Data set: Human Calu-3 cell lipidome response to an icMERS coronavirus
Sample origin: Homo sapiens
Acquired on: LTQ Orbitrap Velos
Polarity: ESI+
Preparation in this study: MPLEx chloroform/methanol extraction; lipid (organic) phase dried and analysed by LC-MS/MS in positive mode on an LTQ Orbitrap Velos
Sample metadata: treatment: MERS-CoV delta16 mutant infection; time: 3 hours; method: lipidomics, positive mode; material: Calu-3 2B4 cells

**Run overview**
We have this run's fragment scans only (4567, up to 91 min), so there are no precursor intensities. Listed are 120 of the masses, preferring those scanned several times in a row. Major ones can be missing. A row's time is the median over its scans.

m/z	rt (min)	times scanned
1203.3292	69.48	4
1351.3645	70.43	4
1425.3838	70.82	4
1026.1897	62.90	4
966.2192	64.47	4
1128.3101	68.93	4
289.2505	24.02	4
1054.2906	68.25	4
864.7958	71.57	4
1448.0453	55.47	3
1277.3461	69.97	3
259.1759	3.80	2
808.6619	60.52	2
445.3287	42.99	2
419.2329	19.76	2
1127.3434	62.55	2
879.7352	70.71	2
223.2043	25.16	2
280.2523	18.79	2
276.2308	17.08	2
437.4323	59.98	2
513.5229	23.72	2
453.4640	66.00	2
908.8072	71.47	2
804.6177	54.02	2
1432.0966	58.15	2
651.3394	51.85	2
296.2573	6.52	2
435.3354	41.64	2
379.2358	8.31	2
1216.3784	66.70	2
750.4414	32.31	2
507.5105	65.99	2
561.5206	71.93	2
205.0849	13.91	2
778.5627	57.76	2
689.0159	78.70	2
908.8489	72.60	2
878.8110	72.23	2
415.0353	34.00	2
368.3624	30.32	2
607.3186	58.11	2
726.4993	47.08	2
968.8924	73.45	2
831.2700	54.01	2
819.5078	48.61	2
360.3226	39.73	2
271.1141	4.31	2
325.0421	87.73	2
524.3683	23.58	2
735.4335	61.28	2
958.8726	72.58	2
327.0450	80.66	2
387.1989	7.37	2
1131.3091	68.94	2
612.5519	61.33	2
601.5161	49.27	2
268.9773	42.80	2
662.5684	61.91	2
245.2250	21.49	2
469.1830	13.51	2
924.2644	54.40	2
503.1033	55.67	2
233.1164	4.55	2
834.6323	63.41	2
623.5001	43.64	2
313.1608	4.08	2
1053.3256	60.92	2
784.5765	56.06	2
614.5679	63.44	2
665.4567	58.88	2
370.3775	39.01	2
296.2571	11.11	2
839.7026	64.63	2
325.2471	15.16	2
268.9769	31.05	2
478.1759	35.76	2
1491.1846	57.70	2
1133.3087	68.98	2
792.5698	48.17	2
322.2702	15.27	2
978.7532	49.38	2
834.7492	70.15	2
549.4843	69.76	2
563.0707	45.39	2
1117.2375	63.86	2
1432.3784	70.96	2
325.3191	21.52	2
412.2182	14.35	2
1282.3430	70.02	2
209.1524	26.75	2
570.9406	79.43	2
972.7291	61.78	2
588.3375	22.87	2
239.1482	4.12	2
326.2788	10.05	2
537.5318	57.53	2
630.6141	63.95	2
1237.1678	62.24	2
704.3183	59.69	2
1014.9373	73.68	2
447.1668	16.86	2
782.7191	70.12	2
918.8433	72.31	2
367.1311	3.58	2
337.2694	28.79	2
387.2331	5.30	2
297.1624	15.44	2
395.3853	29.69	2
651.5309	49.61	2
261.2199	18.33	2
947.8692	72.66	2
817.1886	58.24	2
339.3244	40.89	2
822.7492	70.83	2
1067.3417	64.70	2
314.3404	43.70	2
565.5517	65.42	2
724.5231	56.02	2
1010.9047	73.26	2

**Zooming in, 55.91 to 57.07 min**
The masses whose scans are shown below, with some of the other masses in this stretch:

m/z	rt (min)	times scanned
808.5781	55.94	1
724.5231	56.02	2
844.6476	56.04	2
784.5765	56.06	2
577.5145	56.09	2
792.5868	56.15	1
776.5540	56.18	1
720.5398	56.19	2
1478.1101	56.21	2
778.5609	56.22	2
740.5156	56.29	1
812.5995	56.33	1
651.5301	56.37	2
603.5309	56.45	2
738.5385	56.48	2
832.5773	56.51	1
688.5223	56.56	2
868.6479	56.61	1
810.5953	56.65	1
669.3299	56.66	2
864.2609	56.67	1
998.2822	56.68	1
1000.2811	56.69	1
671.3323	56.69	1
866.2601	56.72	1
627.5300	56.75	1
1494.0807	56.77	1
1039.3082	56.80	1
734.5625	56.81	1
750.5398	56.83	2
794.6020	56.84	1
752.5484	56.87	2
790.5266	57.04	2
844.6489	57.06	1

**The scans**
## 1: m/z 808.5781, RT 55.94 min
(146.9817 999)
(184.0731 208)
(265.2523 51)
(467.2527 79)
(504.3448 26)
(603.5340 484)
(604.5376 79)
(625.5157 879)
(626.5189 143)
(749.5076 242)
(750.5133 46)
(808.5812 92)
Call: The ion is C44H84NNaO8P+. Class: Glycerophospholipids.
Peaks:
- 146.9817 C2H5NaO4P+
- 265.2523 C18H33O+
- 467.2527 C23H41NaO6P+
- 603.5340 C39H71O4+
- 749.5076 C41H75NaO8P+ loss of C3H9N
- 808.5812 precursor

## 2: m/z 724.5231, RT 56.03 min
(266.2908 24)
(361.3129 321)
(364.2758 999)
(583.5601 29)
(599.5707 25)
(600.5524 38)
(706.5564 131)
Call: Tentative composition C41H75NO7P+. This scan alone may not settle the call.

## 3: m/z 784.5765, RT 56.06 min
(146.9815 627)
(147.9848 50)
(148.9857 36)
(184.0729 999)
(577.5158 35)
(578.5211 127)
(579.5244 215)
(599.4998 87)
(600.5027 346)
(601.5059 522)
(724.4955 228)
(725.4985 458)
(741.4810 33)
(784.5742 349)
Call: Tentative composition C42H84NNaO8P+. Class: Glycerophospholipids.
Peaks:
- 146.9815 C2H5NaO4P+
- 784.5742 precursor

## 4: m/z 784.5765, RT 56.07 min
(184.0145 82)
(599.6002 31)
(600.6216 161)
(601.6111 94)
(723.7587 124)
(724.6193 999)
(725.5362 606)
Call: Tentative composition C44H83NO8P+. This scan alone may not settle the call. Much of the strong signal is not assigned to this ion.

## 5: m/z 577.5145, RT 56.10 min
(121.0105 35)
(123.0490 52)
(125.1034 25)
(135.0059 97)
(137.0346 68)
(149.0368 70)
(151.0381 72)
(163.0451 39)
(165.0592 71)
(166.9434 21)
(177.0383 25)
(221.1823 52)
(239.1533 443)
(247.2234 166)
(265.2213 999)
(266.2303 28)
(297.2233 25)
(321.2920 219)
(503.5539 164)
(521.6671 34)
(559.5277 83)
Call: Tentative composition C37H69O4+. This scan alone may not settle the call.

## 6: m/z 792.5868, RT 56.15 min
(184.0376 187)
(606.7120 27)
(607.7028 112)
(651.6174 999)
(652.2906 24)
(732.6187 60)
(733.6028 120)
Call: Tentative composition C46H83NO7P+.

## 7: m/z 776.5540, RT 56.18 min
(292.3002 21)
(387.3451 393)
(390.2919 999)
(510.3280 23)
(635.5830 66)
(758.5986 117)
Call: Tentatively the lipid PE 40:5 (C45H80NO8P, [M+H-H2O]+).
Peaks:
- 387.3451 C23H47O4+

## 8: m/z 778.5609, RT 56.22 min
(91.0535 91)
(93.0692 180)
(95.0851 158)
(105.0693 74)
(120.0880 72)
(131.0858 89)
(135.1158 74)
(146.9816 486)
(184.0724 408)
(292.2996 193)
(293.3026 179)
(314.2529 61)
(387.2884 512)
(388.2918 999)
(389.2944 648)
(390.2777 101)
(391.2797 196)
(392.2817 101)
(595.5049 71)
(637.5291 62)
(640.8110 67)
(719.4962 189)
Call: Tentative composition C45H79NO7P+. The selected precursor is its M+2 isotope peak.

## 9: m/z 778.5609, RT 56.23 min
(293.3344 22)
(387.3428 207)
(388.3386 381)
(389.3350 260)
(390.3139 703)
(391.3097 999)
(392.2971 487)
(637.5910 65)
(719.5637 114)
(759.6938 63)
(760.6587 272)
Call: The ion is C45H79NO7P+. The selected precursor is its M+2 isotope peak.

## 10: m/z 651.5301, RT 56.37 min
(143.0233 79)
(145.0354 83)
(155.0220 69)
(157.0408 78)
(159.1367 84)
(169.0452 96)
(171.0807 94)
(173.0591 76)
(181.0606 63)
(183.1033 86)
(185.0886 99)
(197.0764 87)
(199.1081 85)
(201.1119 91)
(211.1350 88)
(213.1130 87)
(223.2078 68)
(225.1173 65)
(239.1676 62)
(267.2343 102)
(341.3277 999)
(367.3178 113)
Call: The ion is C43H71O4+. This scan alone may not settle the call. Much of the strong signal is not assigned to this ion.

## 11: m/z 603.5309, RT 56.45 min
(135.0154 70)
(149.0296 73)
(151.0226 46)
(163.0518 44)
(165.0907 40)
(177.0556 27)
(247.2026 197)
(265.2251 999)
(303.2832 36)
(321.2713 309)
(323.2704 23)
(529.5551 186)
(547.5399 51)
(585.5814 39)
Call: The ion is C39H71O4+. This scan alone may not settle the call. Much of the strong signal is not assigned to this ion.

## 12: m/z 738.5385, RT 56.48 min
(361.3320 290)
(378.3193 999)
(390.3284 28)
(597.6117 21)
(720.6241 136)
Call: The ion is C42H77NO7P+. This scan alone may not settle the call.

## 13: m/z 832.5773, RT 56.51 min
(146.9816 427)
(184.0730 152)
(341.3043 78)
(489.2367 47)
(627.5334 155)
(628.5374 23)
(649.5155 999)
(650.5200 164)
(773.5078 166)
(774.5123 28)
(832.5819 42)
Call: Tentative composition C46H84NNaO8P+. Class: Glycerophospholipids.
Peaks:
- 146.9816 C2H5NaO4P+
- 341.3043 C21H41O3+
- 489.2367 C25H39NaO6P+
- 773.5078 C43H75NaO8P+ loss of C3H9N
- 832.5819 precursor

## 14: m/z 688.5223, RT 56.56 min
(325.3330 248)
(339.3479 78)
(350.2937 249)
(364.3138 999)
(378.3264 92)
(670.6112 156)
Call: The ion is C38H75NO7P+. This scan alone may not settle the call.

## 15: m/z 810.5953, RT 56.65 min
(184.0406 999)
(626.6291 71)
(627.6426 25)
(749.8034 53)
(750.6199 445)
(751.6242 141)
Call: Tentative composition C46H85NO8P+. This scan alone may not settle the call.

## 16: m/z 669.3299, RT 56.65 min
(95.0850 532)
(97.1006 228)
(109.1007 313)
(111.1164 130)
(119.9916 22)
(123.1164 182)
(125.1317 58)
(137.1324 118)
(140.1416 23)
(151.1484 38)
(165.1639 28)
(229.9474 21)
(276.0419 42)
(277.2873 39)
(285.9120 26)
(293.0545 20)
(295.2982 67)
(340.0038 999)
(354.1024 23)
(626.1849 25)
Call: By mass alone: 137.1324 C10H17+, 125.1317 C9H17+, 123.1164 C9H15+, 111.1164 C8H15+, 109.1007 C8H13+, 97.1006 C7H13+, 95.0850 C7H11+. No confident formula. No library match.

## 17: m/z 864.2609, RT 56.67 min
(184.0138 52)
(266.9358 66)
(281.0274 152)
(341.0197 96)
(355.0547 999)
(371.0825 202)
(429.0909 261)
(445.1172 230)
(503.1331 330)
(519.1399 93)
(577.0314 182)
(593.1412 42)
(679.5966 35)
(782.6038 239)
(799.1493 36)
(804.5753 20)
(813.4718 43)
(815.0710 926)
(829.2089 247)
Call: Likely siloxane background ion. This scan alone may not settle the call.

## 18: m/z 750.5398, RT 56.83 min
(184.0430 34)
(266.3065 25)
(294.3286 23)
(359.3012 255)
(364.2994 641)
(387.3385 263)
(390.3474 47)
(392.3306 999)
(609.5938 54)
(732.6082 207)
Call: Tentative composition C43H77NO7P+. This scan alone may not settle the call.
Peaks:
- 364.2994 C26H38N+
- 392.3306 C28H42N+

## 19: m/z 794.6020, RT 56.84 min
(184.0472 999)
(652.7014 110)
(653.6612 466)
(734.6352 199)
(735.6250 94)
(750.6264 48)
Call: Tentative composition C46H85NO7P+. This scan alone may not settle the call. Much of the strong signal is not assigned to this ion.

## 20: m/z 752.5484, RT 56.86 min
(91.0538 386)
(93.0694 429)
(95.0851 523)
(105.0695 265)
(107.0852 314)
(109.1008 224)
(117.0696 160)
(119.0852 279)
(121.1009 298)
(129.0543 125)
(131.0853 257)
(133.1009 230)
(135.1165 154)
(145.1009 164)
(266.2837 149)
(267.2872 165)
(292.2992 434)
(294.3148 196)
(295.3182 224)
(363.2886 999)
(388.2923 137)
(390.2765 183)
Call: By mass alone: 145.1009 C11H13+, 135.1165 C10H15+, 133.1009 C10H13+, 131.0853 C10H11+, 129.0543 C6H9O3+, 121.1009 C9H13+, 119.0852 C9H11+, 117.0696 C9H9+, 109.1008 C8H13+, 107.0852 C8H11+, 105.0695 C8H9+, 95.0851 C7H11+, 93.0694 C7H9+, 91.0538 C7H7+. Often a marker: 91.0538 (benzyl or tropylium); isomers are possible. Candidate ion formulas, none certain: C39H78NO12+, score 0.50. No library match.

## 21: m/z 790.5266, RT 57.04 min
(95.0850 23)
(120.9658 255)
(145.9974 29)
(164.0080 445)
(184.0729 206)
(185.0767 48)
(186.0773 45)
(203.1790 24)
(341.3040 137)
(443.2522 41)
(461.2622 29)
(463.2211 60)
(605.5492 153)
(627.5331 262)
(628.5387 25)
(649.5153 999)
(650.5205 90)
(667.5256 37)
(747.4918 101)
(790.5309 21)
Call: Tentative composition C43H78NNaO8P+.
Peaks:
- 164.0080 C2H8NNaO4P+
- 341.3040 C21H41O3+
- 443.2522 C21H41NaO6P+
- 463.2211 C23H37NaO6P+
- 649.5153 C41H70NaO4+
- 747.4918 C41H73NaO8P+ loss of C2H5N
- 790.5309 precursor

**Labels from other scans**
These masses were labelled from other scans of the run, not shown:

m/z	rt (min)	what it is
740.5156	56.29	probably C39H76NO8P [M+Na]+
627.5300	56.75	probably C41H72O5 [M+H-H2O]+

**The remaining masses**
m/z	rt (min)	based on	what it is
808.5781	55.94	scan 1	C44H84NNaO8P+
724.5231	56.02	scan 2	tentatively C41H75NO7P+
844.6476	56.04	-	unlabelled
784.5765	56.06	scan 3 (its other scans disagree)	tentatively C42H84NNaO8P+
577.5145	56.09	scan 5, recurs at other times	tentatively C37H69O4+ (perhaps background, or a peak's tail)
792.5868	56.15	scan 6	tentatively C46H83NO7P+
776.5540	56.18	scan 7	tentatively PE 40:5, C45H80NO8P [M+H-H2O]+
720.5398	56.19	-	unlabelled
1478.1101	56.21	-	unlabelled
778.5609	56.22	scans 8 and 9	perhaps an isotope peak of C45H79NO7P+
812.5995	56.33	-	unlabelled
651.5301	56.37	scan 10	probably C43H71O4+ (the spectrum may be mixed)
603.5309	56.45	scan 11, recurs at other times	probably C39H71O4+ (the spectrum may be mixed) (perhaps background, or a peak's tail)
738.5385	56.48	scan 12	probably C42H77NO7P+
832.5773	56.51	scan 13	tentatively C46H84NNaO8P+
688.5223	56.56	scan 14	probably C38H75NO7P+
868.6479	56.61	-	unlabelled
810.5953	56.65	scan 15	tentatively C46H85NO8P+
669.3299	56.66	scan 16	unlabelled
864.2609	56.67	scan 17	probably a siloxane background ion
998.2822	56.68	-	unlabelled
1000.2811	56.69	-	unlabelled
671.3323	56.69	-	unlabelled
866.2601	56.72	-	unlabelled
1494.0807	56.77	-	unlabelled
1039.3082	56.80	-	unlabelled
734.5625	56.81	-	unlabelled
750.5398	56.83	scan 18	tentatively C43H77NO7P+
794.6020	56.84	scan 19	tentatively C46H85NO7P+ (the spectrum may be mixed)
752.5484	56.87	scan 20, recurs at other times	unlabelled (perhaps background, or a peak's tail)
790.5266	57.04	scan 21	tentatively C43H78NNaO8P+
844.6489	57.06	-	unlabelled